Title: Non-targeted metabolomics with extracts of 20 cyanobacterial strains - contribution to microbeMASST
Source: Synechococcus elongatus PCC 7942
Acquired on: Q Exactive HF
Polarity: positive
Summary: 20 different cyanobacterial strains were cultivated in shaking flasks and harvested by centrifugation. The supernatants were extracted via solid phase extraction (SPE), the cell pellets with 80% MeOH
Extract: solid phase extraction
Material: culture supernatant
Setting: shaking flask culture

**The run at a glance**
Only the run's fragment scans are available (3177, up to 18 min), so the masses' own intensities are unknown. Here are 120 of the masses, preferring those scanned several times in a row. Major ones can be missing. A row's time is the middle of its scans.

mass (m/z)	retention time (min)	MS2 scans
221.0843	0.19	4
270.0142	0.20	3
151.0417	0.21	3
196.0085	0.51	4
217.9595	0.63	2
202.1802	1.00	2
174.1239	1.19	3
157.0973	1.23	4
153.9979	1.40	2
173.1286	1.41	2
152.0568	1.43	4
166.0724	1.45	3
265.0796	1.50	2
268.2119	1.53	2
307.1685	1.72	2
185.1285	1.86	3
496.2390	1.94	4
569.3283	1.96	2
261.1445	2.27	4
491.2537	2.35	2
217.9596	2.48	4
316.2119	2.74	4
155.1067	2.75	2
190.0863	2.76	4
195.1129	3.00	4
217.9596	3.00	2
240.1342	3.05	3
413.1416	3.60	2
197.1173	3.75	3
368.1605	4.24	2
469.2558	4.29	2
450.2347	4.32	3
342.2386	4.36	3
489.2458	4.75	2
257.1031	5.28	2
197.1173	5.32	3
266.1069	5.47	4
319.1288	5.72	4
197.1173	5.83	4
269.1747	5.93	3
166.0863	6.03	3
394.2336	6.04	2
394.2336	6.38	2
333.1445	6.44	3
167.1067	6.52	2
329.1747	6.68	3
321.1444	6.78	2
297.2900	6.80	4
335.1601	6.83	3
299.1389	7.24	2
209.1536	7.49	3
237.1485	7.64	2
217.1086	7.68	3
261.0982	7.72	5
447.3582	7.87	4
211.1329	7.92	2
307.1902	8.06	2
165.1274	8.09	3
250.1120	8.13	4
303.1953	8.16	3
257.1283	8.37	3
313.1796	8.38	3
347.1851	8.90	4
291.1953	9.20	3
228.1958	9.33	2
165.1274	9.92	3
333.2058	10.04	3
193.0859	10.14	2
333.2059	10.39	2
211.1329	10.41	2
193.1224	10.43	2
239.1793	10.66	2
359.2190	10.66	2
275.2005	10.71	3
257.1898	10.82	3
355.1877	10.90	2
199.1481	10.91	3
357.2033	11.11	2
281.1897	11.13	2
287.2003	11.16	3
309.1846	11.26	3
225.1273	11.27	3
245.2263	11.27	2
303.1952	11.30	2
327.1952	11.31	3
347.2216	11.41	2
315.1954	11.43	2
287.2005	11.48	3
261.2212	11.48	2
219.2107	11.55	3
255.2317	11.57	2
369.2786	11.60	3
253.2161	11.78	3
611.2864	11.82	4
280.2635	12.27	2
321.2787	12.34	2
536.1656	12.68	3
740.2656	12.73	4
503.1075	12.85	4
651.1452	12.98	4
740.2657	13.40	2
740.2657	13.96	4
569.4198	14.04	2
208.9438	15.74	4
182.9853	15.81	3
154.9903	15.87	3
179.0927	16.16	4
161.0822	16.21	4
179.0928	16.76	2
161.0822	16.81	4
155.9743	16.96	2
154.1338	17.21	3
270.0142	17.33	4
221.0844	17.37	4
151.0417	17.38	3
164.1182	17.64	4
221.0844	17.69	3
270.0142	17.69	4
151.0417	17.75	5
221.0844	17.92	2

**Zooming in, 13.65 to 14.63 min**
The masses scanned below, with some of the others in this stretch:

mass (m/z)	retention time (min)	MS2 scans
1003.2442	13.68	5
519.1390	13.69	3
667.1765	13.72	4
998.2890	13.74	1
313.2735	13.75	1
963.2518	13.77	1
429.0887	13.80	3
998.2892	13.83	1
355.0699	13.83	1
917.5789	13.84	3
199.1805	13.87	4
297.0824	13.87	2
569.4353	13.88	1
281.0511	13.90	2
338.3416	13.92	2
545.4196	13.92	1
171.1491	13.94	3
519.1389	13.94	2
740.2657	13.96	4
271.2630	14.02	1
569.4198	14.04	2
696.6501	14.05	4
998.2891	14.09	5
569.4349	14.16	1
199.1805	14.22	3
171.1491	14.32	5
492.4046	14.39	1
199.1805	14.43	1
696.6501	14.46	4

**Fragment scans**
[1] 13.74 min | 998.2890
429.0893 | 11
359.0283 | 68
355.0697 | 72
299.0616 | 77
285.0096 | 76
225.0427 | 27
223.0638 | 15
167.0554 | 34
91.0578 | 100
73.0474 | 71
Reads as siloxane background ion. Estimated probability 0.95.

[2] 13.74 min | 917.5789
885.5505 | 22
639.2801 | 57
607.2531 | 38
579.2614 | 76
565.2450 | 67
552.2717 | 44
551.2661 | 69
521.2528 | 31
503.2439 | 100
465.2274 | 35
Best ion formula, uncertain: C56H77N4O7+. Estimated probability 0.54.
Fragment ions: 465.2274 = C28H33O6+; 521.2528 = C29H35N3O6+•; 551.2661 = C33H35N4O4+; 552.2717 = C30H38N3O7+; 565.2450 = C33H33N4O5+; 579.2614 = C34H35N4O5+
Chance of each structure for C56H76N4O7 [M+H]+: C=Cc1c(C)c2cc3nc(c4c5nc(cc6[nH]c(cc1[nH]2)c(C)c6CC)C(C)=C5C(=O)OC4(OC)C(=O)OC)C(CCC(=O)OCC=C(C)CCCC(C)CCCC(C)CCCC(C)C)C3C, p=0.27; C=Cc1c2[nH]c(c1C)C=C1N=C(C(=C(O)C(=O)OC)C3=NC(=CC4=NC(=C2)C(C)=C4CC)C(C)=C3C(=O)OC)C(CCC(=O)OCC=C(C)CCCC(C)CCCC(C)CCCC(C)C)C1C, p=0.04; other, p=0.69

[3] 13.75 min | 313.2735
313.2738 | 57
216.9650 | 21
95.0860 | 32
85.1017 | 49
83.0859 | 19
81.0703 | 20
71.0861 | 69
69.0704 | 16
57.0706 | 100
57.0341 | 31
Probably MG 16:0, C19H38O4, as [M+H-H2O]+. Estimated probability 0.84.
Fragment ions: 57.0341 = C3H5O+; 57.0706 = C4H9+; 69.0704 = C5H9+; 71.0861 = C5H11+; 81.0703 = C6H9+; 83.0859 = C6H11+; 85.1017 = C6H13+; 95.0860 = C7H11+; 313.2738 = precursor

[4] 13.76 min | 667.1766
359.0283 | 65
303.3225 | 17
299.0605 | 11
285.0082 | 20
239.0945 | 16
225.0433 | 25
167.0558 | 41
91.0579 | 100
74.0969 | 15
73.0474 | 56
Reads as siloxane background ion. Estimated probability 0.95.

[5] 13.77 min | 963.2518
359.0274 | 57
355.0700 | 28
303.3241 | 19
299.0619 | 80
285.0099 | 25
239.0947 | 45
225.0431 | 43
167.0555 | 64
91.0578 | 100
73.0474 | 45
Reads as siloxane background ion. Estimated probability 0.95.

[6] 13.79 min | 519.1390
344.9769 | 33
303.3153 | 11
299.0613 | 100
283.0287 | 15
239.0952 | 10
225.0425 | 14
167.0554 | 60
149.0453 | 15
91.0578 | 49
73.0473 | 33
Reads as siloxane background ion. Estimated probability 0.95.

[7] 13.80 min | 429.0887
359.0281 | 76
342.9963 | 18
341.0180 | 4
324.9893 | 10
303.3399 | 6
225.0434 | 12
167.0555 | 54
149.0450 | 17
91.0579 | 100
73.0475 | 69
Reads as siloxane background ion. Estimated probability 0.95.

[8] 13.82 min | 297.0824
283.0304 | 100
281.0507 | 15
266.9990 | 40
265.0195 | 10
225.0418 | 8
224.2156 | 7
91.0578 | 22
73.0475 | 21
Probably not a sample metabolite as such: iron adduct ion, FeC10H25O4S+. Estimated probability 0.68.

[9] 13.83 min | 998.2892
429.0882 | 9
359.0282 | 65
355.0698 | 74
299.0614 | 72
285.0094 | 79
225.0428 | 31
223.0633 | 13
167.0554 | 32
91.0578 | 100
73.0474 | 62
Reads as siloxane background ion. Estimated probability 0.95.

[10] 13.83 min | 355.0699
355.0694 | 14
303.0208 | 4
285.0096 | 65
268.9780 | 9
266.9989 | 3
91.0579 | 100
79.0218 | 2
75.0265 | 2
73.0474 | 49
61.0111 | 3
Reads as siloxane background ion. Estimated probability 0.95.

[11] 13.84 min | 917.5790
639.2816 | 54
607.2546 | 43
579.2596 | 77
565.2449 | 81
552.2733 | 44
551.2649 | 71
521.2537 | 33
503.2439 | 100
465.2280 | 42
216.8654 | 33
Best ion formula, uncertain: C56H77N4O7+. Estimated probability 0.54.
Fragment ions: 465.2280 = C28H33O6+; 503.2439 = C31H35O6+; 521.2537 = C31H37O7+; 551.2649 = C30H37N3O7+•; 552.2733 = C30H38N3O7+; 565.2449 = C33H33N4O5+; 639.2816 = C36H39N4O7+
Chance of each structure for C56H76N4O7 [M+H]+: C=Cc1c(C)c2cc3nc(c4c5nc(cc6[nH]c(cc1[nH]2)c(C)c6CC)C(C)=C5C(=O)OC4(OC)C(=O)OC)C(CCC(=O)OCC=C(C)CCCC(C)CCCC(C)CCCC(C)C)C3C, p=0.27; C=Cc1c2[nH]c(c1C)C=C1N=C(C(=C(O)C(=O)OC)C3=NC(=CC4=NC(=C2)C(C)=C4CC)C(C)=C3C(=O)OC)C(CCC(=O)OCC=C(C)CCCC(C)CCCC(C)CCCC(C)C)C1C, p=0.04; other, p=0.69

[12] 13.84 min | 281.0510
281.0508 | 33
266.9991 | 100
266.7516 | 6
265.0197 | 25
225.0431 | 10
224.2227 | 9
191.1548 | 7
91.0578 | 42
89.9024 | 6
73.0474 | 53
Reads as siloxane background ion. Estimated probability 0.95.

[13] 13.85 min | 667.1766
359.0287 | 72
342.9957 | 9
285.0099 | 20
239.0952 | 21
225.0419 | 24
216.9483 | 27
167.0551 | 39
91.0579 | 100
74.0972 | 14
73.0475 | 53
Reads as siloxane background ion. Estimated probability 0.95.

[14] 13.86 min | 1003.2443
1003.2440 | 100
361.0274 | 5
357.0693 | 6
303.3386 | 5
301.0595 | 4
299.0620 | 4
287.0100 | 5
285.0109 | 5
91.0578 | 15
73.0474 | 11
No formula scored well. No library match.

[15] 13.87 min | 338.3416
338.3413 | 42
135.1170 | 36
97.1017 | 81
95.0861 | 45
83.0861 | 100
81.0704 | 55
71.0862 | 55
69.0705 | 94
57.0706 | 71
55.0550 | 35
Likely formula C22H43NO ([M+H]+, ion C22H44NO+). Estimated probability 0.93.
Fragment ions: 55.0550 = C4H7+; 57.0706 = C4H9+; 69.0705 = C5H9+; 71.0862 = C5H11+; 81.0704 = C6H9+; 83.0861 = C6H11+; 95.0861 = C7H11+; 97.1017 = C7H13+; 135.1170 = C10H15+; 338.3413 = precursor

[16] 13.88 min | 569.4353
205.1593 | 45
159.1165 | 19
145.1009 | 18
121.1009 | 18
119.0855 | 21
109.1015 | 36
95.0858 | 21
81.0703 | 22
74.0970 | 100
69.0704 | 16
Composition C40H57O2+; not identified further. Estimated probability 0.98. Class: Prenol lipids. A better scan would help confirm this.
Fragment ions: 69.0704 = C5H9+; 81.0703 = C6H9+; 95.0858 = C7H11+; 109.1015 = C8H13+; 119.0855 = C9H11+; 121.1009 = C9H13+; 145.1009 = C11H13+; 159.1165 = C12H15+; 205.1593 = C14H21O+

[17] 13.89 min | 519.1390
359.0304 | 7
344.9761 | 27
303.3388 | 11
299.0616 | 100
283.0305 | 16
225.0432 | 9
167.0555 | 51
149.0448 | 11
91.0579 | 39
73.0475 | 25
Reads as siloxane background ion. Estimated probability 0.95.

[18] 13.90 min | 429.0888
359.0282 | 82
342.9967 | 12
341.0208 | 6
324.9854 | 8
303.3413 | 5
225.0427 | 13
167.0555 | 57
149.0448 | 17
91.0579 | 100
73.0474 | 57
Reads as siloxane background ion. Estimated probability 0.95.

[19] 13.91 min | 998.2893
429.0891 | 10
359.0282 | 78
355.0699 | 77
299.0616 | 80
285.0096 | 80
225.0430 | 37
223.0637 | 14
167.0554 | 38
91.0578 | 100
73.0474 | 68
Reads as siloxane background ion. Estimated probability 0.95.

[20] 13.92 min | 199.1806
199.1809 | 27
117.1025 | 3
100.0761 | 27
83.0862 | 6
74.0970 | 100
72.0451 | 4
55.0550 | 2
Likely formula C11H22N2O ([M+H]+, ion C11H23N2O+). Estimated probability 0.96. Class: Organic carbonic acids and derivatives.
Fragment ions: 72.0451 = C3H6NO+ (C8H17N lost); 74.0970 = C4H12N+ (C7H11NO lost); 83.0862 = C6H11+ (C5H12N2O lost); 100.0761 = C5H10NO+ (C6H13N lost); 199.1809 = precursor
Chance of each structure for C11H22N2O [M+H]+: 3-cyclohexyl-1,1-diethylurea, CCN(CC)C(=O)NC1CCCCC1, p=0.20; other, p=0.80

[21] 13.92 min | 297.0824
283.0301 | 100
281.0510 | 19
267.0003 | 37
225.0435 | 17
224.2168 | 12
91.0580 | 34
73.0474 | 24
Probably not a sample metabolite as such: iron adduct ion, FeC10H25O4S+. Estimated probability 0.68.

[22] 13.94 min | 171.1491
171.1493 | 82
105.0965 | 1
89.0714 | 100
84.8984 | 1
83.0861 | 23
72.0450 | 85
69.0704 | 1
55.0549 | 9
Likely formula C9H18N2O ([M+H]+, ion C9H19N2O+). Estimated probability 0.91.
Fragment ions: 55.0549 = C4H7+ (C5H12N2O lost); 72.0450 = C3H6NO+ (C6H13N lost); 83.0861 = C6H11+ (C3H8N2O lost); 89.0714 = C3H9N2O+ (C6H10 lost); 171.1493 = precursor
Chance of each structure for C9H18N2O [M+H]+: 3-Cyclohexyl-1,1-dimethylurea, CN(C)C(=O)NC1CCCCC1, p=0.28; other, p=0.72

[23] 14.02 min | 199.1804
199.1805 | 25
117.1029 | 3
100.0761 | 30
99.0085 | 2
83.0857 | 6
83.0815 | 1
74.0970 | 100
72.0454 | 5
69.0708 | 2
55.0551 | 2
Likely formula C11H22N2O ([M+H]+, ion C11H23N2O+). Estimated probability 0.96. Class: Organic carbonic acids and derivatives.
Fragment ions: 72.0454 = C3H6NO+ (C8H17N lost); 74.0970 = C4H12N+ (C7H11NO lost); 83.0857 = C6H11+ (C5H12N2O lost); 100.0761 = C5H10NO+ (C6H13N lost); 199.1805 = precursor
Chance of each structure for C11H22N2O [M+H]+: 3-cyclohexyl-1,1-diethylurea, CCN(CC)C(=O)NC1CCCCC1, p=0.20; other, p=0.80

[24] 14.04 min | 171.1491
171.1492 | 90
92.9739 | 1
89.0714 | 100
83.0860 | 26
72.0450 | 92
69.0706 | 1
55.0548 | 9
Likely formula C9H18N2O ([M+H]+, ion C9H19N2O+). Estimated probability 0.91.
Fragment ions: 55.0548 = C4H7+ (C5H12N2O lost); 72.0450 = C3H6NO+ (C6H13N lost); 83.0860 = C6H11+ (C3H8N2O lost); 89.0714 = C3H9N2O+ (C6H10 lost); 171.1492 = precursor
Chance of each structure for C9H18N2O [M+H]+: 3-Cyclohexyl-1,1-dimethylurea, CN(C)C(=O)NC1CCCCC1, p=0.28; other, p=0.72

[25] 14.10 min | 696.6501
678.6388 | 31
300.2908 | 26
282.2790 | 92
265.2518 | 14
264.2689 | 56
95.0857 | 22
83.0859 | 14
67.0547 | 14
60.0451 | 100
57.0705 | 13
Lipid Cer 43:1;O4 (C43H85NO5, [M+H]+); chains and positions are not fixed. Estimated probability 0.94.
Fragment ions: 57.0705 = C4H9+; 60.0451 = C2H6NO+; 67.0547 = C5H7+; 83.0859 = C6H11+; 95.0857 = C7H11+; 264.2689 = C18H34N+; 282.2790 = C18H36NO+; 300.2908 = C18H38NO2+

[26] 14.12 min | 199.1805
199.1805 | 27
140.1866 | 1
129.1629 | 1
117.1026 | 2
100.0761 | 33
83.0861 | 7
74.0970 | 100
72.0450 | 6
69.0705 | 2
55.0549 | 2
Likely formula C11H22N2O ([M+H]+, ion C11H23N2O+). Estimated probability 0.96. Class: Organic carbonic acids and derivatives.
Fragment ions: 72.0450 = C3H6NO+ (C8H17N lost); 74.0970 = C4H12N+ (C7H11NO lost); 83.0861 = C6H11+ (C5H12N2O lost); 100.0761 = C5H10NO+ (C6H13N lost); 199.1805 = precursor
Chance of each structure for C11H22N2O [M+H]+: 3-cyclohexyl-1,1-diethylurea, CCN(CC)C(=O)NC1CCCCC1, p=0.20; other, p=0.80

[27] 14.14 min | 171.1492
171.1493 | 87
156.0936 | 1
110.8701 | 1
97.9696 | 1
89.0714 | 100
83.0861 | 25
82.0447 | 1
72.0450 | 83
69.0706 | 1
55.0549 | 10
Likely formula C9H18N2O ([M+H]+, ion C9H19N2O+). Estimated probability 0.90.
Fragment ions: 55.0549 = C4H7+ (C5H12N2O lost); 72.0450 = C3H6NO+ (C6H13N lost); 83.0861 = C6H11+ (C3H8N2O lost); 89.0714 = C3H9N2O+ (C6H10 lost); 171.1493 = precursor
Chance of each structure for C9H18N2O [M+H]+: 3-Cyclohexyl-1,1-dimethylurea, CN(C)C(=O)NC1CCCCC1, p=0.28; other, p=0.72

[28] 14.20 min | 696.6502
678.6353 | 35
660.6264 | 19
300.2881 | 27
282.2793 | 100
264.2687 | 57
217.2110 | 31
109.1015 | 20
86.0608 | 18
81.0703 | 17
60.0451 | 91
Lipid Cer 43:1;O4 (C43H85NO5, [M+H]+); chains and positions are not fixed. Estimated probability 0.93.
Fragment ions: 60.0451 = C2H6NO+; 81.0703 = C6H9+; 86.0608 = C4H8NO+; 109.1015 = C8H13+; 264.2687 = C18H34N+; 282.2793 = C18H36NO+

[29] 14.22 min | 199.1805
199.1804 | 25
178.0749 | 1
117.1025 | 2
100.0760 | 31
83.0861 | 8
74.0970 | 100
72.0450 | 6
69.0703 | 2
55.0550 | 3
Likely formula C11H22N2O ([M+H]+, ion C11H23N2O+). Estimated probability 0.96. Class: Organic carbonic acids and derivatives.
Fragment ions: 72.0450 = C3H6NO+ (C8H17N lost); 74.0970 = C4H12N+ (C7H11NO lost); 83.0861 = C6H11+ (C5H12N2O lost); 100.0760 = C5H10NO+ (C6H13N lost); 199.1804 = precursor
Chance of each structure for C11H22N2O [M+H]+: 3-cyclohexyl-1,1-diethylurea, CCN(CC)C(=O)NC1CCCCC1, p=0.20; other, p=0.80

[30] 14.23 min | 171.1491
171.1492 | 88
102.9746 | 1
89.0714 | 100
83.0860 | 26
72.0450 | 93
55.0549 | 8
Likely formula C9H18N2O ([M+H]+, ion C9H19N2O+). Estimated probability 0.91.
Fragment ions: 55.0549 = C4H7+ (C5H12N2O lost); 72.0450 = C3H6NO+ (C6H13N lost); 83.0860 = C6H11+ (C3H8N2O lost); 89.0714 = C3H9N2O+ (C6H10 lost); 171.1492 = precursor
Chance of each structure for C9H18N2O [M+H]+: 3-Cyclohexyl-1,1-dimethylurea, CN(C)C(=O)NC1CCCCC1, p=0.28; other, p=0.72

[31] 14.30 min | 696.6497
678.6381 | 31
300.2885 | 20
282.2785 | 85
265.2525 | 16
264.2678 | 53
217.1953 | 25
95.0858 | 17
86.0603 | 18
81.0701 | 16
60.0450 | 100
Lipid Cer 43:1;O4 (C43H85NO5, [M+H]+); chains and positions are not fixed. Estimated probability 0.94.
Fragment ions: 60.0450 = C2H6NO+; 81.0701 = C6H9+; 86.0603 = C4H8NO+; 95.0858 = C7H11+; 217.1953 = C16H25+; 265.2525 = C18H33O+

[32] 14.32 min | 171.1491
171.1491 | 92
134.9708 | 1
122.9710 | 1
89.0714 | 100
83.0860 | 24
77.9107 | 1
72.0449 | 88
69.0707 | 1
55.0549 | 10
Likely formula C9H18N2O ([M+H]+, ion C9H19N2O+). Estimated probability 0.91.
Fragment ions: 55.0549 = C4H7+ (C5H12N2O lost); 72.0449 = C3H6NO+ (C6H13N lost); 83.0860 = C6H11+ (C3H8N2O lost); 89.0714 = C3H9N2O+ (C6H10 lost); 171.1491 = precursor
Chance of each structure for C9H18N2O [M+H]+: 3-Cyclohexyl-1,1-dimethylurea, CN(C)C(=O)NC1CCCCC1, p=0.28; other, p=0.72

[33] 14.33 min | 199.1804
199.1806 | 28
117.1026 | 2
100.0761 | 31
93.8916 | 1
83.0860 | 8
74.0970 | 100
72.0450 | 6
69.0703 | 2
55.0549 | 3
Likely formula C11H22N2O ([M+H]+, ion C11H23N2O+). Estimated probability 0.96. Class: Organic carbonic acids and derivatives.
Fragment ions: 72.0450 = C3H6NO+ (C8H17N lost); 74.0970 = C4H12N+ (C7H11NO lost); 83.0860 = C6H11+ (C5H12N2O lost); 100.0761 = C5H10NO+ (C6H13N lost); 199.1806 = precursor
Chance of each structure for C11H22N2O [M+H]+: 3-cyclohexyl-1,1-diethylurea, CCN(CC)C(=O)NC1CCCCC1, p=0.20; other, p=0.80

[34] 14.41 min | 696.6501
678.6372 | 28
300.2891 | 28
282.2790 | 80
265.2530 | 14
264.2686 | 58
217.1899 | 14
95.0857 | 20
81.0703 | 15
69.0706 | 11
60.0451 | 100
Lipid Cer 43:1;O4 (C43H85NO5, [M+H]+); chains and positions are not fixed. Estimated probability 0.94.
Fragment ions: 60.0451 = C2H6NO+; 69.0706 = C5H9+; 81.0703 = C6H9+; 95.0857 = C7H11+; 264.2686 = C18H34N+; 265.2530 = C18H33O+; 282.2790 = C18H36NO+

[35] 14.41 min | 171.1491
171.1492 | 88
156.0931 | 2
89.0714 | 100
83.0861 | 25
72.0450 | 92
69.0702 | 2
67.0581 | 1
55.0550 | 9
Likely formula C9H18N2O ([M+H]+, ion C9H19N2O+). Estimated probability 0.91.
Fragment ions: 55.0550 = C4H7+ (C5H12N2O lost); 72.0450 = C3H6NO+ (C6H13N lost); 83.0861 = C6H11+ (C3H8N2O lost); 89.0714 = C3H9N2O+ (C6H10 lost); 171.1492 = precursor
Chance of each structure for C9H18N2O [M+H]+: 3-Cyclohexyl-1,1-dimethylurea, CN(C)C(=O)NC1CCCCC1, p=0.28; other, p=0.72

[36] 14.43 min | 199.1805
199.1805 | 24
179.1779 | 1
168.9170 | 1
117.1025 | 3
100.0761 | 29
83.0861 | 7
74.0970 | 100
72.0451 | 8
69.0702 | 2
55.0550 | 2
Likely formula C11H22N2O ([M+H]+, ion C11H23N2O+). Estimated probability 0.96. Class: Organic carbonic acids and derivatives.
Fragment ions: 72.0451 = C3H6NO+ (C8H17N lost); 74.0970 = C4H12N+ (C7H11NO lost); 83.0861 = C6H11+ (C5H12N2O lost); 100.0761 = C5H10NO+ (C6H13N lost); 199.1805 = precursor
Chance of each structure for C11H22N2O [M+H]+: 3-cyclohexyl-1,1-diethylurea, CCN(CC)C(=O)NC1CCCCC1, p=0.20; other, p=0.80

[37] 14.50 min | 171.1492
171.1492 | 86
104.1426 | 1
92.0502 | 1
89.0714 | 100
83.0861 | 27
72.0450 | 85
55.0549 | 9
Likely formula C9H18N2O ([M+H]+, ion C9H19N2O+). Estimated probability 0.91.
Fragment ions: 55.0549 = C4H7+ (C5H12N2O lost); 72.0450 = C3H6NO+ (C6H13N lost); 83.0861 = C6H11+ (C3H8N2O lost); 89.0714 = C3H9N2O+ (C6H10 lost); 171.1492 = precursor
Chance of each structure for C9H18N2O [M+H]+: 3-Cyclohexyl-1,1-dimethylurea, CN(C)C(=O)NC1CCCCC1, p=0.28; other, p=0.72

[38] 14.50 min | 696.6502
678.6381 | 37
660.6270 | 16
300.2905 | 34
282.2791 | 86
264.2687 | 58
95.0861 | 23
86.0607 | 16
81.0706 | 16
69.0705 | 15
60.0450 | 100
Lipid Cer 43:1;O4 (C43H85NO5, [M+H]+); chains and positions are not fixed. Estimated probability 0.95.
Fragment ions: 60.0450 = C2H6NO+; 69.0705 = C5H9+; 81.0706 = C6H9+; 86.0607 = C4H8NO+; 95.0861 = C7H11+; 264.2687 = C18H34N+; 282.2791 = C18H36NO+; 300.2905 = C18H38NO2+

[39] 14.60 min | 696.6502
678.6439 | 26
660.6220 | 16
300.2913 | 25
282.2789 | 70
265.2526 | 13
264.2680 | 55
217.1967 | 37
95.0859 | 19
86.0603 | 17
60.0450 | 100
Lipid Cer 43:1;O4 (C43H85NO5, [M+H]+); chains and positions are not fixed. Estimated probability 0.93.
Fragment ions: 60.0450 = C2H6NO+; 86.0603 = C4H8NO+; 95.0859 = C7H11+; 265.2526 = C18H33O+; 282.2789 = C18H36NO+; 300.2913 = C18H38NO2+

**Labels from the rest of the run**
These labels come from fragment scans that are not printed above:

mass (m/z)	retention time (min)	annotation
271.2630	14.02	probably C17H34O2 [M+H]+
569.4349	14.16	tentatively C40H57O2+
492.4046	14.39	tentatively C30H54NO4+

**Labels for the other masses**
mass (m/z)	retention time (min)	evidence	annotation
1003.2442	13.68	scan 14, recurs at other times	not assigned (perhaps background, or a peak's tail)
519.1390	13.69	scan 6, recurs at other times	probably a siloxane background ion (perhaps background, or a peak's tail)
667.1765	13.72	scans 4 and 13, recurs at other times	probably a siloxane background ion (perhaps background, or a peak's tail)
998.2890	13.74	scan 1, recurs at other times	probably a siloxane background ion (perhaps background, or a peak's tail)
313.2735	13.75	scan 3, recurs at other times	likely MG 16:0, C19H38O4 [M+H-H2O]+ (perhaps background, or a peak's tail)
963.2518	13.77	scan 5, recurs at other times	probably a siloxane background ion (perhaps background, or a peak's tail)
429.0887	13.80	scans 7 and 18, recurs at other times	probably a siloxane background ion (perhaps background, or a peak's tail)
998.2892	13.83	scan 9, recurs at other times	probably a siloxane background ion (perhaps background, or a peak's tail)
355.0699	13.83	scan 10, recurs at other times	probably a siloxane background ion (perhaps background, or a peak's tail)
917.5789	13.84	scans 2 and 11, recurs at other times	tentatively C56H77N4O7+ (perhaps background, or a peak's tail)
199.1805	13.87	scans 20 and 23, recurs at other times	probably C11H22N2O [M+H]+ (perhaps background, or a peak's tail)
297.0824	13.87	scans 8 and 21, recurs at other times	probably an iron adduct ion (perhaps background, or a peak's tail)
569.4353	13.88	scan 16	probably C40H57O2+
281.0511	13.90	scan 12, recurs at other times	probably a siloxane background ion (perhaps background, or a peak's tail)
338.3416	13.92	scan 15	probably C22H43NO [M+H]+
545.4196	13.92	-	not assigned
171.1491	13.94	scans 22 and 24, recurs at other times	probably C9H18N2O [M+H]+ (perhaps background, or a peak's tail)
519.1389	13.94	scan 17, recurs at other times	probably a siloxane background ion (perhaps background, or a peak's tail)
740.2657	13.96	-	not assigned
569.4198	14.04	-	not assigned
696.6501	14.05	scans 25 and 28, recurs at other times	Cer 43:1;O4, C43H85NO5 [M+H]+ (perhaps background, or a peak's tail)
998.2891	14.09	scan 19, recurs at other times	probably a siloxane background ion (perhaps background, or a peak's tail)
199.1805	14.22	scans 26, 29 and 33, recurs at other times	probably C11H22N2O [M+H]+ (perhaps background, or a peak's tail)
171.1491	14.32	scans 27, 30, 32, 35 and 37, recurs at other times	probably C9H18N2O [M+H]+ (perhaps background, or a peak's tail)
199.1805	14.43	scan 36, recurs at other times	probably C11H22N2O [M+H]+ (perhaps background, or a peak's tail)
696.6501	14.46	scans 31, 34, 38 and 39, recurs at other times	Cer 43:1;O4, C43H85NO5 [M+H]+ (perhaps background, or a peak's tail)